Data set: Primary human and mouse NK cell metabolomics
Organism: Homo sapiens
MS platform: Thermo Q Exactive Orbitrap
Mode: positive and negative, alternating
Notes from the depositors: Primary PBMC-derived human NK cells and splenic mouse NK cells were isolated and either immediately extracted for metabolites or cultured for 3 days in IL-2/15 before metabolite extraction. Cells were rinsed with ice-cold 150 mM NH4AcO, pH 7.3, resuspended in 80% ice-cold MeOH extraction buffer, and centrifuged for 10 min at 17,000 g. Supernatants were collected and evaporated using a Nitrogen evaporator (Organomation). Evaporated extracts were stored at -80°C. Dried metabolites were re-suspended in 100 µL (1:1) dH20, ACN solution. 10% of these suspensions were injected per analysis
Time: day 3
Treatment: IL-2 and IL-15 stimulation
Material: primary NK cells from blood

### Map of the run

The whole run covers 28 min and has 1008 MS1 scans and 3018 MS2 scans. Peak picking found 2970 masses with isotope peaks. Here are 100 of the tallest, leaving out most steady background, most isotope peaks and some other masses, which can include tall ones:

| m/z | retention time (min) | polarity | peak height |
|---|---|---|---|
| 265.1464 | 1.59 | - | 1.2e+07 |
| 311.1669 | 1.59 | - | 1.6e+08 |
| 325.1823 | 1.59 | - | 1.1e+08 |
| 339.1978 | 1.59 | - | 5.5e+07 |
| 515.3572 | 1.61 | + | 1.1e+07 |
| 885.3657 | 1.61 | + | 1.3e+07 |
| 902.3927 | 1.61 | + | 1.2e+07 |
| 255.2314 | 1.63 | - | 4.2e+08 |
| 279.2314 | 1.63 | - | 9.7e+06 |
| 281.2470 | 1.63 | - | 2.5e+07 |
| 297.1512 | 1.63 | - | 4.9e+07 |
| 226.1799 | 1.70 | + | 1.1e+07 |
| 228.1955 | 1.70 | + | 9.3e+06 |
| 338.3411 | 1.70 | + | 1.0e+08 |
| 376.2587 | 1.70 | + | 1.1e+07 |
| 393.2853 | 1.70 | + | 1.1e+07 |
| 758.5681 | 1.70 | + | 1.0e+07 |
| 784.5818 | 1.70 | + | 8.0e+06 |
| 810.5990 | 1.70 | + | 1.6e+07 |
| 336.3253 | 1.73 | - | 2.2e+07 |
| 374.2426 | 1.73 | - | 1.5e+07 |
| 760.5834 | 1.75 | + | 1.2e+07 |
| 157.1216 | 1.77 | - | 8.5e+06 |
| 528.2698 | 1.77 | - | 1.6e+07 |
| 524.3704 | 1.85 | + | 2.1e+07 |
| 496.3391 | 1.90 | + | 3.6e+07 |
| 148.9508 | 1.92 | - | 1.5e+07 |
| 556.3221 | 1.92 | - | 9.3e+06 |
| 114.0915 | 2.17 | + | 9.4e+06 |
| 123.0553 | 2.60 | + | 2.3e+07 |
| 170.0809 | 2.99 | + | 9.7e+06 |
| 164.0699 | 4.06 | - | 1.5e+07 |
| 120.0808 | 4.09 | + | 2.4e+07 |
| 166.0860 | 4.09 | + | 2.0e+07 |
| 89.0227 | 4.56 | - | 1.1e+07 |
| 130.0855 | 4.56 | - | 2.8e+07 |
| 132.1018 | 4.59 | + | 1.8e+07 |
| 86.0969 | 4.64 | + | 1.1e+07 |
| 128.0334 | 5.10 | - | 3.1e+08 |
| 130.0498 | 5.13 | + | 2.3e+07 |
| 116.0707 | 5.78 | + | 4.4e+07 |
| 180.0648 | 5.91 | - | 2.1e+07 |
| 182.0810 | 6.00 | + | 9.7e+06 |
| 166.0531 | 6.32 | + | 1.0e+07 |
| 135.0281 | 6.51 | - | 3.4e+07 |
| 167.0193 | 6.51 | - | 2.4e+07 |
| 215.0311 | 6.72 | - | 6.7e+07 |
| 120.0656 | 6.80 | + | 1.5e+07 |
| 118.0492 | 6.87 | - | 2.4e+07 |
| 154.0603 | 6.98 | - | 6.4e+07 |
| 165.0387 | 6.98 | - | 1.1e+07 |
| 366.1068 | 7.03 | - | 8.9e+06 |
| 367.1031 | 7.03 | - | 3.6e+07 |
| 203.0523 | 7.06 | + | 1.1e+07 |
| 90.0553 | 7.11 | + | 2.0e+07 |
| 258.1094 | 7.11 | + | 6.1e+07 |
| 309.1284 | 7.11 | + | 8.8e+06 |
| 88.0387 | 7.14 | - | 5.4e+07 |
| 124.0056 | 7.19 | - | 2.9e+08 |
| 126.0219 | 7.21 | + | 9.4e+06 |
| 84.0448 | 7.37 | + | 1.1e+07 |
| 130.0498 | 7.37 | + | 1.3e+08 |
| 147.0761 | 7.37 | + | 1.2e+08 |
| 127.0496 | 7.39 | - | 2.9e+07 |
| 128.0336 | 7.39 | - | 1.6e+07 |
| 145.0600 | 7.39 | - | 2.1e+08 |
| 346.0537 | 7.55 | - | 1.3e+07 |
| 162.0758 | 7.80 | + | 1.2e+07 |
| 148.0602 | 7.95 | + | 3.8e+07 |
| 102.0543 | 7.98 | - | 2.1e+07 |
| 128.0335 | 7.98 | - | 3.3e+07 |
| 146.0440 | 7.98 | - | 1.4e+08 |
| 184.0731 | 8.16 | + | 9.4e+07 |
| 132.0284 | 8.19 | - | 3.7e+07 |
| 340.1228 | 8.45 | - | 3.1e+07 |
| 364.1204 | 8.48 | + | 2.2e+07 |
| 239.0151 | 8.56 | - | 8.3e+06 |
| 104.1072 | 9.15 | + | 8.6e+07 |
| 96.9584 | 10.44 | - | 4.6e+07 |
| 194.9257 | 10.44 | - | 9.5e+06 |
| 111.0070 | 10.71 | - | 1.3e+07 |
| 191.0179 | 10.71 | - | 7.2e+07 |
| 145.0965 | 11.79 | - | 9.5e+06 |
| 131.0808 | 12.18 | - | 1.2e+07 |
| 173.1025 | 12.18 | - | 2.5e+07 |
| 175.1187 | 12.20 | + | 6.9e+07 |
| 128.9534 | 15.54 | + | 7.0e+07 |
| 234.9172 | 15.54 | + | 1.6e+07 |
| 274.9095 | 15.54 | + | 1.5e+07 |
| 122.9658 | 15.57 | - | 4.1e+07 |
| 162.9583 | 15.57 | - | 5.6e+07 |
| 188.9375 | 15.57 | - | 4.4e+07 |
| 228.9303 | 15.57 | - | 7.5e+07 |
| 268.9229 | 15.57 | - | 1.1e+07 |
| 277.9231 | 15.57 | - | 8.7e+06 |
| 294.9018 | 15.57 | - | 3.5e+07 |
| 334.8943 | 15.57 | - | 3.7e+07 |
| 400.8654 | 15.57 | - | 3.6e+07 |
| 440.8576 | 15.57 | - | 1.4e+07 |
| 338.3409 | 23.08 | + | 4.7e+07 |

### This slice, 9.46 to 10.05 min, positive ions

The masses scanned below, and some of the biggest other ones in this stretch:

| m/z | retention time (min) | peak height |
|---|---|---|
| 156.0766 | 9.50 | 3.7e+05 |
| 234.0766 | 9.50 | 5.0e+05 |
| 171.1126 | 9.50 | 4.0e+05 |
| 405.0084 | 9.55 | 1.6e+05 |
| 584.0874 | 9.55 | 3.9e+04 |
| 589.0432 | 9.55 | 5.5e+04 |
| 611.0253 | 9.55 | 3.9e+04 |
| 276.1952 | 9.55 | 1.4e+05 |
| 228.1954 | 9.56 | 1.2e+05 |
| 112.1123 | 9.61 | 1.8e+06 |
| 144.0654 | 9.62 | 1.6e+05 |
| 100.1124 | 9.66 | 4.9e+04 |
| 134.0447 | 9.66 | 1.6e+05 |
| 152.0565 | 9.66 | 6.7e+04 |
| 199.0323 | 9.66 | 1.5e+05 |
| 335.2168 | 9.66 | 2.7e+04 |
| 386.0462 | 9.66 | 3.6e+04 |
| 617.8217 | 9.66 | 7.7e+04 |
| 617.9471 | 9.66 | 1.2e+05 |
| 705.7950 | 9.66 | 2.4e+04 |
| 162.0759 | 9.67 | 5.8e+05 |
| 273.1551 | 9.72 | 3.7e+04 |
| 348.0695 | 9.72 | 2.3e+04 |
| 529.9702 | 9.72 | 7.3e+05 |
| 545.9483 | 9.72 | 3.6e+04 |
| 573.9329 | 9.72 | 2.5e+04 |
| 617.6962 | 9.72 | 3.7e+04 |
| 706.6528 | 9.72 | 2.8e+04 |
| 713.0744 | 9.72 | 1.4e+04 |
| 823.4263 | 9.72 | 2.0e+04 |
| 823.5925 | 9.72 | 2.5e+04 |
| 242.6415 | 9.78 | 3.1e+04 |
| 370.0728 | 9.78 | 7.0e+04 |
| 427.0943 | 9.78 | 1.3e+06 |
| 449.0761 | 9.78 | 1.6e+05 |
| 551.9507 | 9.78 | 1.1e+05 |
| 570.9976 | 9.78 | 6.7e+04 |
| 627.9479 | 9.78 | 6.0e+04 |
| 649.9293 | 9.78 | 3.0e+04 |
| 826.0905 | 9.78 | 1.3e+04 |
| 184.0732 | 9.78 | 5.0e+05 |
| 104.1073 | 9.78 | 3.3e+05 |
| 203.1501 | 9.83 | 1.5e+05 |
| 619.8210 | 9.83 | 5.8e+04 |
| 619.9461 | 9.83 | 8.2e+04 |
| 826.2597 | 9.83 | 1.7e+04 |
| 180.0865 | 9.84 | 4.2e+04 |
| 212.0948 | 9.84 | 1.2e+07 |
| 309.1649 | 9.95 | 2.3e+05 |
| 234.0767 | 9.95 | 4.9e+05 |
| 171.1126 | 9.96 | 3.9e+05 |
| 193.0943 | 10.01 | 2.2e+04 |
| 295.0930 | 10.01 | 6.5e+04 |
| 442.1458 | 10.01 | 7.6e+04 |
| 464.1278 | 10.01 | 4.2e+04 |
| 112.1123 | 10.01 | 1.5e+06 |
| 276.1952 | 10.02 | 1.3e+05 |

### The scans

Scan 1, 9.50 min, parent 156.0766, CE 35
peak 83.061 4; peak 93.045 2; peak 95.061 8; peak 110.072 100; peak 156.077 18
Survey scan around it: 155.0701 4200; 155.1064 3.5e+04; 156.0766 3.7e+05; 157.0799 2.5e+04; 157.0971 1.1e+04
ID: Precursor loses CH2O2 to 110.072. Peaks explained: 110.072 C5H8N3+, 95.061 C5H7N2+. [M+H]+ of C6H9N3O2; probably histidine, NC(Cc1c[nH]cn1)C(=O)O or a near isomer. Estimated probability 0.78. Class: Carboxylic acids and derivatives.
Ranked candidates for C6H9N3O2 [M+H]+: histidine, NC(Cc1c[nH]cn1)C(=O)O 0.45; something else 0.55

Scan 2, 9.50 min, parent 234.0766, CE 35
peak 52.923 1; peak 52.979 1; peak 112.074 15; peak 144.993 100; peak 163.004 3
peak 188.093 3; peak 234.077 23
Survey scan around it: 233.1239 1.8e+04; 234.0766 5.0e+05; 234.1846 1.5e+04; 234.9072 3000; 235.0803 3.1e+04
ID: Assigned ions: 144.993 C3H6NaO3S+, 112.074 C4H11NNaO+. Ion C7H17NNaO4S+, likely [M+Na]+ of C7H17NO4S; structure open. Estimated probability 0.88.
Ranked candidates for C7H17NO4S [M+Na]+: C[N+](C)(CCO)CCCS(=O)(=O)[O-] 0.33; something else 0.67

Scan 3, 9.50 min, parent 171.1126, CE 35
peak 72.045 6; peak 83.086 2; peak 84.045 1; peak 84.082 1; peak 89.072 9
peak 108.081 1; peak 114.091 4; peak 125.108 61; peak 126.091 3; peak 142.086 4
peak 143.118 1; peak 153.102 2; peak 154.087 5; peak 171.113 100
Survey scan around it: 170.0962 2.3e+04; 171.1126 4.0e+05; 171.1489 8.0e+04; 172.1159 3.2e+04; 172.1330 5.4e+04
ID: Assigned product ions: 125.108 C7H13N2+, 89.072 C3H9N2O+, 72.045 C3H6NO+. The ion is C8H15N2O2+. Estimated probability 0.99.

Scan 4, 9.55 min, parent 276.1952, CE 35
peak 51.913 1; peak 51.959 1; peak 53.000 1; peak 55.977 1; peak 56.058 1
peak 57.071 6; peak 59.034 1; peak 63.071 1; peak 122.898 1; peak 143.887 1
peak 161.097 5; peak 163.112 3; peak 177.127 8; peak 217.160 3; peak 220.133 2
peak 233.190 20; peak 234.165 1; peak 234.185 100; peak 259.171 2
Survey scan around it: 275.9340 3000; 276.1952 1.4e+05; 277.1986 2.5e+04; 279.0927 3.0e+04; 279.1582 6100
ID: Fragment formulas: 234.185 C15H24NO+, 233.190 C16H25O+, 177.127 C12H17O+. The ion is C17H26NO2+. Estimated probability 0.99.

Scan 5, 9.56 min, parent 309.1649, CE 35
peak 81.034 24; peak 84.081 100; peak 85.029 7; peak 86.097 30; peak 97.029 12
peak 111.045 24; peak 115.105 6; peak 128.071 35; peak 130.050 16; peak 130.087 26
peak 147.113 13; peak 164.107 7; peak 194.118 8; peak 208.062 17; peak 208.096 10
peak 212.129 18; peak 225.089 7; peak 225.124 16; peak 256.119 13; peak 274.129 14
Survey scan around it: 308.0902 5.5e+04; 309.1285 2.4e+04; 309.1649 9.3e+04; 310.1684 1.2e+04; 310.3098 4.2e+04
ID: Peaks explained: 130.087 C6H12NO2+, 128.071 C6H10NO2+, 86.097 C5H12N+, 84.081 C5H10N+. Ion C12H25N2O7+, likely [M+H]+ of C12H24N2O7; structure open. Estimated probability 0.95. Class: Carboxylic acids and derivatives.
Ranked candidates for C12H24N2O7 [M+H]+: fructosyl-lysine, NC(CCCCNCC(=O)C(O)C(O)C(O)CO)C(=O)O 0.50; NC(CCCCNC(C=O)C(O)C(O)C(O)CO)C(=O)O 0.09; NC(CCCCNC1OC(CO)C(O)C(O)C1O)C(=O)O 0.07; NC(CCCCNC1(CO)OC(CO)C(O)C1O)C(=O)O 0.03; Glucoselysine, NC(CCCCNC1C(O)OC(CO)C(O)C1O)C(=O)O 0.03; something else 0.28

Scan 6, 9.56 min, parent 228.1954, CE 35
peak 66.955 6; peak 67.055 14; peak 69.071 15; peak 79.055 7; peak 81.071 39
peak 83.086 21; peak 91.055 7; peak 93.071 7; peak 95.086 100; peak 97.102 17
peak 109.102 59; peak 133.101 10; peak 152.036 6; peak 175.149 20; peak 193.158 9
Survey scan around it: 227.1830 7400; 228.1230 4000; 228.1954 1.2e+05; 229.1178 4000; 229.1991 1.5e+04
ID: Peaks explained: 109.102 C8H13+, 95.086 C7H11+, 83.086 C6H11+, 81.071 C6H9+. The ion is C13H26NO2+. Estimated probability 1.00.

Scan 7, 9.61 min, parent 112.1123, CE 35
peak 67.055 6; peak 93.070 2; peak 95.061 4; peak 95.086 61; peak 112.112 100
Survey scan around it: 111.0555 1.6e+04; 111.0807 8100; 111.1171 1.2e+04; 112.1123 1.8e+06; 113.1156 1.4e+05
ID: Assigned product ions: 95.086 C7H11+, 67.055 C5H7+. The ion is C7H14N+. Estimated probability 1.00.

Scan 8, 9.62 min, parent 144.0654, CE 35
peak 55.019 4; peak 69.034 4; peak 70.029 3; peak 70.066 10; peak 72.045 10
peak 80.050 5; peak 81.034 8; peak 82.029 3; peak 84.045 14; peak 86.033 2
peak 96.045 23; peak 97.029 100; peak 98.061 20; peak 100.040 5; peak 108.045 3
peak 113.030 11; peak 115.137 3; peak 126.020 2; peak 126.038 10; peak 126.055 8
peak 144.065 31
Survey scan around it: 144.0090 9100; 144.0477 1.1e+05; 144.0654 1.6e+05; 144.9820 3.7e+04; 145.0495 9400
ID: Fragment formulas: 98.061 C5H8NO+, 97.029 C5H5O2+, 96.045 C5H6NO+, 84.045 C4H6NO+. The ion is C6H10NO3+. Estimated probability 0.99.

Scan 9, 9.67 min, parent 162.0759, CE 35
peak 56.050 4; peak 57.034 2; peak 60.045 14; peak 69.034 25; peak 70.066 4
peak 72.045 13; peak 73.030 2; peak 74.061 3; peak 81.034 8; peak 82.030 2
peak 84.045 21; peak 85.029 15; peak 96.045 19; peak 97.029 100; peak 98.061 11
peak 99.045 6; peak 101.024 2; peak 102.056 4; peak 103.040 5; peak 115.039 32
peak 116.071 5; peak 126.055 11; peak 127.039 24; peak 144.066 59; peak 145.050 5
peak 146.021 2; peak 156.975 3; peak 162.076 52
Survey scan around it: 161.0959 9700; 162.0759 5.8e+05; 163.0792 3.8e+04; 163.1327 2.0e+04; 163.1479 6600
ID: The ion is C6H12NO4+. Estimated probability 1.00.

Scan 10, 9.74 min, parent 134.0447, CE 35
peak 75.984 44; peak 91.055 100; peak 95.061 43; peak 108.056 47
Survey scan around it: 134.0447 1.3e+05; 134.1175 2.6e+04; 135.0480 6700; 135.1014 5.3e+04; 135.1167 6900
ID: Ion formula probably C4H8NO4+. Much of the strong signal is not assigned to this ion.

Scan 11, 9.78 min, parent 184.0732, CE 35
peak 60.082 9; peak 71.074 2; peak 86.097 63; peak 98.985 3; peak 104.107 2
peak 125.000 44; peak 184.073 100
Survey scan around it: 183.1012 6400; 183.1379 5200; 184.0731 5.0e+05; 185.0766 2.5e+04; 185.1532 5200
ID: Peaks explained: 125.000 C2H6O4P+, 98.985 H4O4P+, 86.097 C5H12N+, 60.082 C3H10N+. The ion is C5H15NO4P+. Estimated probability 1.00.

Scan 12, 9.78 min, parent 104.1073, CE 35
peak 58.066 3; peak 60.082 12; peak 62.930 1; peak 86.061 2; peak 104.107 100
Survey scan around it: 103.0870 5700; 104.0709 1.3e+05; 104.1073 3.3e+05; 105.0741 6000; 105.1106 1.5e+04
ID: Precursor loses C2H6O to 58.066. Peaks explained: 60.082 C3H10N+, 58.066 C3H8N+. Tentatively Choline, C[N+](C)(C)CCO (C5H14NO, [M]+). Estimated probability 0.59. Class: Organonitrogen compounds.
Ranked candidates for C5H14NO [M]+: Choline, C[N+](C)(C)CCO 0.59; something else 0.41

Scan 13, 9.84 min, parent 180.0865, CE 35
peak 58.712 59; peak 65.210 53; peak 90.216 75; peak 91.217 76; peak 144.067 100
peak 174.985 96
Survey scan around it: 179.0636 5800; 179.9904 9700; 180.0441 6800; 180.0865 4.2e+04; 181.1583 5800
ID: Precursor loses 2 H2O to 144.067. Ion formula probably C6H14NO5+. Another ion of the same compound would help confirm this. Much of the strong signal is not assigned to this ion.

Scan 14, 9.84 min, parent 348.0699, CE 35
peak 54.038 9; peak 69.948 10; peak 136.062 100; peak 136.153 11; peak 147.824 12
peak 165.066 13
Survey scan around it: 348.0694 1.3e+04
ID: Ion C10H15N5O7P+, likely [M+H]+ of C10H14N5O7P; structure open. Estimated probability 0.70.
Ranked candidates for C10H14N5O7P [M+H]+: 2'-Adenylic acid, Nc1ncnc2c1ncn2C1OC(CO)C(O)C1OP(=O)(O)O 0.28; 3'-AMP, Nc1ncnc2c1ncn2C1OC(CO)C(OP(=O)(O)O)C1O 0.04; adenosine 5'-monophosphate, Nc1ncnc2c1ncn2C1OC(COP(=O)(O)O)C(O)C1O 0.04; something else 0.64

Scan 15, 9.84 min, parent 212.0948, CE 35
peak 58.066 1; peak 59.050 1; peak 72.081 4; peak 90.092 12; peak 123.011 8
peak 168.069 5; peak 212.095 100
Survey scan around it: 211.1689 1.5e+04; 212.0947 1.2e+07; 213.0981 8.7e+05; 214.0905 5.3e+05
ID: Fragment formulas: 168.069 C5H14NO3S+, 123.011 C3H7O3S+, 90.092 C4H12NO+. The ion is C7H18NO4S+. Estimated probability 1.00. Class: Organic sulfonic acids and derivatives.

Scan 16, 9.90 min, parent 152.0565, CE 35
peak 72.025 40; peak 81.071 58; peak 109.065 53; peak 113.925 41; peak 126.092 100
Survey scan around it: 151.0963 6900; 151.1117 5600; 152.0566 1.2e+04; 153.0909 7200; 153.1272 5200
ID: Ion formula probably C5H6N5O+. Much of the strong signal is not assigned to this ion.

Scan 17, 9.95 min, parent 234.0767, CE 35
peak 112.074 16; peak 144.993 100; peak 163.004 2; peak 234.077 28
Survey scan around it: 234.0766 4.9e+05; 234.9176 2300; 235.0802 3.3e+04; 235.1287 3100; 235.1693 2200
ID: Fragment formulas: 144.993 C3H6NaO3S+, 112.074 C4H11NNaO+. Ion C7H17NNaO4S+, likely [M+Na]+ of C7H17NO4S; structure open. Estimated probability 0.88.
Ranked candidates for C7H17NO4S [M+Na]+: C[N+](C)(CCO)CCCS(=O)(=O)[O-] 0.33; something else 0.67

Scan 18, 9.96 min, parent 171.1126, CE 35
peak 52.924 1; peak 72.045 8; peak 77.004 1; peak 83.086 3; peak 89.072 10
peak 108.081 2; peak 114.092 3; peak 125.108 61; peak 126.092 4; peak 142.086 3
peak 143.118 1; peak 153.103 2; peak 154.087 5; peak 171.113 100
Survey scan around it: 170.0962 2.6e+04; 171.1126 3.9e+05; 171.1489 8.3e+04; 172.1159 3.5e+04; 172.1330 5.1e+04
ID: Peaks explained: 154.087 C8H12NO2+, 142.086 C7H12NO2+, 126.092 C7H12NO+, 125.108 C7H13N2+, 89.072 C3H9N2O+, 72.045 C3H6NO+. The ion is C8H15N2O2+. Estimated probability 0.99.

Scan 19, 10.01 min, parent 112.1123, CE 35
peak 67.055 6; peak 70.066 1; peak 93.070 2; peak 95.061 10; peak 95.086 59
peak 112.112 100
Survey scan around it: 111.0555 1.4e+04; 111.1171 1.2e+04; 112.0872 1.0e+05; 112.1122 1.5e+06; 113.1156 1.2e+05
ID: Fragments: 95.086 C7H11+, 67.055 C5H7+. The ion is C7H14N+. Estimated probability 1.00.

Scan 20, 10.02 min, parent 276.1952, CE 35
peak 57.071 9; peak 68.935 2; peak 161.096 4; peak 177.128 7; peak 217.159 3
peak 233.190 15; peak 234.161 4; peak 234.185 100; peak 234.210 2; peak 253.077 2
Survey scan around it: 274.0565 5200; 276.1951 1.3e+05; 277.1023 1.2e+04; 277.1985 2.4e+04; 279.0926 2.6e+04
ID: The ion is C17H26NO2+. Estimated probability 0.99.

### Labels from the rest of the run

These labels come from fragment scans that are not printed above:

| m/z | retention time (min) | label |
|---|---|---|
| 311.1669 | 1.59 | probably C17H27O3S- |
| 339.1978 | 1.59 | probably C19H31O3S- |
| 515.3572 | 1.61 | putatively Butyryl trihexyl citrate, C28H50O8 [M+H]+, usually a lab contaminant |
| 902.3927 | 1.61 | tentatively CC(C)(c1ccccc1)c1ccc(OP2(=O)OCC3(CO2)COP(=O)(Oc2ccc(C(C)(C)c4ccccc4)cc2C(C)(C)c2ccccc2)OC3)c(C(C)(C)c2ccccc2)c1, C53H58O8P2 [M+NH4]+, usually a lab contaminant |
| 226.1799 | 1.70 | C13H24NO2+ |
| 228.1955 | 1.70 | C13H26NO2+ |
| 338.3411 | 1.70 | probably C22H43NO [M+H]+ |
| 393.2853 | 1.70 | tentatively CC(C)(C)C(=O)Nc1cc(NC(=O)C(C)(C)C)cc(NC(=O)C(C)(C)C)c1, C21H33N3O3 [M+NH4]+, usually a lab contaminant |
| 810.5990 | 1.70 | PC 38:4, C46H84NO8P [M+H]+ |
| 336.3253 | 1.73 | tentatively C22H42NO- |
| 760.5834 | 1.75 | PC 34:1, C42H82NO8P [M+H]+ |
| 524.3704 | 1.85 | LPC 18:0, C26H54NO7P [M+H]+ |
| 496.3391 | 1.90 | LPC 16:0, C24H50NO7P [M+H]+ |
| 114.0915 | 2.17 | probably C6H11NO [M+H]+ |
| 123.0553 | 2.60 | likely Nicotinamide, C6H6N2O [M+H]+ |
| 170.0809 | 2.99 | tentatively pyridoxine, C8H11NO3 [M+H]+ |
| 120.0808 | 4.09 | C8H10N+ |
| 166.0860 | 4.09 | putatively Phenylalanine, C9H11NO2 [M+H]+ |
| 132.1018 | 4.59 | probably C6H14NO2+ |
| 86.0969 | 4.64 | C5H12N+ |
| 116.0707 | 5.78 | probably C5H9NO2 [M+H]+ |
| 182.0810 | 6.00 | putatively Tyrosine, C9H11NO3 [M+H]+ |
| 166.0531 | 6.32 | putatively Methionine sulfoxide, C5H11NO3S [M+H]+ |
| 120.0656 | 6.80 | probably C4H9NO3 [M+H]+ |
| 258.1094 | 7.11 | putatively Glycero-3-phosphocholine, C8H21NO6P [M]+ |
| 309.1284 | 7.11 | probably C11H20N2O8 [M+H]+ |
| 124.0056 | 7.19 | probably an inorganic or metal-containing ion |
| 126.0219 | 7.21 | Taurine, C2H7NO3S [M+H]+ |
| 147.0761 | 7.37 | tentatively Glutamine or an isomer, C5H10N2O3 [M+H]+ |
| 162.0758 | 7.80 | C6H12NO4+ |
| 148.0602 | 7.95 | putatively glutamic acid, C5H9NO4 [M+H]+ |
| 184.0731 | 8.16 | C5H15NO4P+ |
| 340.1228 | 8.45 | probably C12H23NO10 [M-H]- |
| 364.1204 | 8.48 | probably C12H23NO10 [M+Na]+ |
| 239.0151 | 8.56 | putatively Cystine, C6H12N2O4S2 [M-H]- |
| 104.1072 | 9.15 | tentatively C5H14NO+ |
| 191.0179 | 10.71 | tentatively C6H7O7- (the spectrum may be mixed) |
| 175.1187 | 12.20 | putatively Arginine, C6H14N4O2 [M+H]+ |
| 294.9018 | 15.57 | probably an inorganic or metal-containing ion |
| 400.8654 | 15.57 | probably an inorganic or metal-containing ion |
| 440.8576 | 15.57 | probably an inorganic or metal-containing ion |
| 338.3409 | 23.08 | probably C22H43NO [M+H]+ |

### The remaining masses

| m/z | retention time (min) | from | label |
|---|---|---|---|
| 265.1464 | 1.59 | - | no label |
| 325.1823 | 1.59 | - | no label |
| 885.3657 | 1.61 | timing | probably [M+H]+ of the molecule that gives 902.3927 (C53H58O8P2), usually a lab contaminant |
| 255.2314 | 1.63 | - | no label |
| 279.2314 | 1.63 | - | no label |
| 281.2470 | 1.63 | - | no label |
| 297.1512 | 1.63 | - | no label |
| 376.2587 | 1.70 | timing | probably [M+H]+ of the molecule that gives 393.2853 (C21H33N3O3), usually a lab contaminant |
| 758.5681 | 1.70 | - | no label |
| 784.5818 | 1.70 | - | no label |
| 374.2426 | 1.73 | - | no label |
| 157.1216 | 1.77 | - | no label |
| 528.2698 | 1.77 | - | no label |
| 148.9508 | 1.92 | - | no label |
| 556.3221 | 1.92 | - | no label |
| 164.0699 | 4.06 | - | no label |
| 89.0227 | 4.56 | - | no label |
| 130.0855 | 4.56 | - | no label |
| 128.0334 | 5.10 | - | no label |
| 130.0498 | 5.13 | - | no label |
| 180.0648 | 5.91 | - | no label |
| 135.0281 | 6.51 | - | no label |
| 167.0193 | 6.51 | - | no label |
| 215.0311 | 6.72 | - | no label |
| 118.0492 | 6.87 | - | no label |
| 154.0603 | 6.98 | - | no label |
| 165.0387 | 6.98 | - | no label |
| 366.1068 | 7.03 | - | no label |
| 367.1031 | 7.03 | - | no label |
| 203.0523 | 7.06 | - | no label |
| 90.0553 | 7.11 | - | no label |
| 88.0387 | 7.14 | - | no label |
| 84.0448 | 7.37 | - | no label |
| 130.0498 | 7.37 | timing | probably [M+H-NH3]+ of the molecule that gives 147.0761 (tentatively Glutamine or an isomer) |
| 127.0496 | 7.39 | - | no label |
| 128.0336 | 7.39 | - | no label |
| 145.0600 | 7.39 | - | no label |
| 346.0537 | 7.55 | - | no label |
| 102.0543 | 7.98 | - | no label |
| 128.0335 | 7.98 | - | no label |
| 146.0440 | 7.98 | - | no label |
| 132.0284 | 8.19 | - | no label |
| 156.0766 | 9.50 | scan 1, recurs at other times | likely histidine or an isomer, C6H9N3O2 [M+H]+ (perhaps background, or a peak's tail) |
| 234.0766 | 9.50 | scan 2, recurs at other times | probably C7H17NO4S [M+Na]+ (perhaps background, or a peak's tail) |
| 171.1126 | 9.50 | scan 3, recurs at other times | C8H15N2O2+ (perhaps background, or a peak's tail) |
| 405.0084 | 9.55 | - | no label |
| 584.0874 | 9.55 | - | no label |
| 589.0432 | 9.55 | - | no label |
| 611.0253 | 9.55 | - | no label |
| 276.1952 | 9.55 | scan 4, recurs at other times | C17H26NO2+ (perhaps background, or a peak's tail) |
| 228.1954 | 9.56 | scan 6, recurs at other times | C13H26NO2+ (perhaps background, or a peak's tail) |
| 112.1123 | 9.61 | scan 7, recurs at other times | C7H14N+ (perhaps background, or a peak's tail) |
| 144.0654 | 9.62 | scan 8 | C6H10NO3+ |
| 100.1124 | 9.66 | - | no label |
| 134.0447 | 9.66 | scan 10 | tentatively C4H8NO4+ (the spectrum may be mixed) |
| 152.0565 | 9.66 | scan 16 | tentatively C5H6N5O+ (the spectrum may be mixed) |
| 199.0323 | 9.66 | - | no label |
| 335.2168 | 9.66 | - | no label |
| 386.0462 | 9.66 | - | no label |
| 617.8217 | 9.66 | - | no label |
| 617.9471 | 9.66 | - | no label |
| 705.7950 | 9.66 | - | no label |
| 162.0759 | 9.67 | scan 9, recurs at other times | C6H12NO4+ (perhaps background, or a peak's tail) |
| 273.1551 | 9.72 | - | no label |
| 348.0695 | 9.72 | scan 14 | probably C10H14N5O7P [M+H]+ |
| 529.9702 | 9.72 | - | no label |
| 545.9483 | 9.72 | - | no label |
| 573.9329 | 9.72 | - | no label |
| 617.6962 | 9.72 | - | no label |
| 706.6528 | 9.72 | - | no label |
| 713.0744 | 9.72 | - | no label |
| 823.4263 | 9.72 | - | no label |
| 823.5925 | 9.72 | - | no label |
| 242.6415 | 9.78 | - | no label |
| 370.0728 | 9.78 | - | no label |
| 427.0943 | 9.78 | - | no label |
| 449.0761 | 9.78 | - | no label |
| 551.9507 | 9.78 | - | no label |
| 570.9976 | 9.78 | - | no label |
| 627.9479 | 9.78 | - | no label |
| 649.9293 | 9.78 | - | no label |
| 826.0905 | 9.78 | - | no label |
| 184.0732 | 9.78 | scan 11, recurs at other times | C5H15NO4P+ (perhaps background, or a peak's tail) |
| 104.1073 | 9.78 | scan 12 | tentatively Choline, C5H14NO [M]+ |
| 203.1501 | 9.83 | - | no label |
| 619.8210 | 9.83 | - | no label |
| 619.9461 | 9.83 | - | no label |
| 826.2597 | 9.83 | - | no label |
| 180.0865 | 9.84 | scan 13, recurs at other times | tentatively C6H14NO5+ (the spectrum may be mixed) (perhaps background, or a peak's tail) |
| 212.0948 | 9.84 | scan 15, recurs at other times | C7H18NO4S+ (perhaps background, or a peak's tail) |
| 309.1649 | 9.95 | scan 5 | probably C12H24N2O7 [M+H]+ |
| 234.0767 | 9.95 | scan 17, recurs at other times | probably C7H17NO4S [M+Na]+ (perhaps background, or a peak's tail) |
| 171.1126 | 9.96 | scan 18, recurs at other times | C8H15N2O2+ (perhaps background, or a peak's tail) |
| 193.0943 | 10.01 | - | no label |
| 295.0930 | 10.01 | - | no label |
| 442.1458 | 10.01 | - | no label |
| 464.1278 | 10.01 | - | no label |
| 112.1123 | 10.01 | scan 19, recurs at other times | C7H14N+ (perhaps background, or a peak's tail) |
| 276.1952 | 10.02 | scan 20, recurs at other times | C17H26NO2+ (perhaps background, or a peak's tail) |
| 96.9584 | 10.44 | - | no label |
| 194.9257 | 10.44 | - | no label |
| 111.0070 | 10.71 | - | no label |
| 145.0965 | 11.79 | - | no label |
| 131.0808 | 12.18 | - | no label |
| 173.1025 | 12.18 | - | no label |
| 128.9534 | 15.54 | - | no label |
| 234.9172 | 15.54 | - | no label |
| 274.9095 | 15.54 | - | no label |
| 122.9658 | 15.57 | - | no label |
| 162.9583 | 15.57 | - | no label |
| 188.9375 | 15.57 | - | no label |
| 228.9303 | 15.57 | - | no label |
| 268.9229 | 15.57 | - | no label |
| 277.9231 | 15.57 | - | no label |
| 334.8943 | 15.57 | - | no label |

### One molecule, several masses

- At 1.61 min, 2 masses probably come from one molecule, tentatively CC(C)(c1ccccc1)c1ccc(OP2(=O)OCC3(CO2)COP(=O)(Oc2ccc(C(C)(C)c4ccccc4)cc2C(C)(C)c2ccccc2)OC3)c(C(C)(C)c2ccccc2)c1 (C53H58O8P2), usually a lab contaminant: 902.3927 [M+NH4]+ and 885.3657 [M+H]+.
- At 1.70 min, 2 masses probably come from one molecule, tentatively CC(C)(C)C(=O)Nc1cc(NC(=O)C(C)(C)C)cc(NC(=O)C(C)(C)C)c1 (C21H33N3O3), usually a lab contaminant: 393.2853 [M+NH4]+ and 376.2587 [M+H]+.
- At 7.37 min, 2 masses probably come from one molecule, tentatively Glutamine or an isomer (C5H10N2O3): 147.0761 [M+H]+ and 130.0498 [M+H-NH3]+.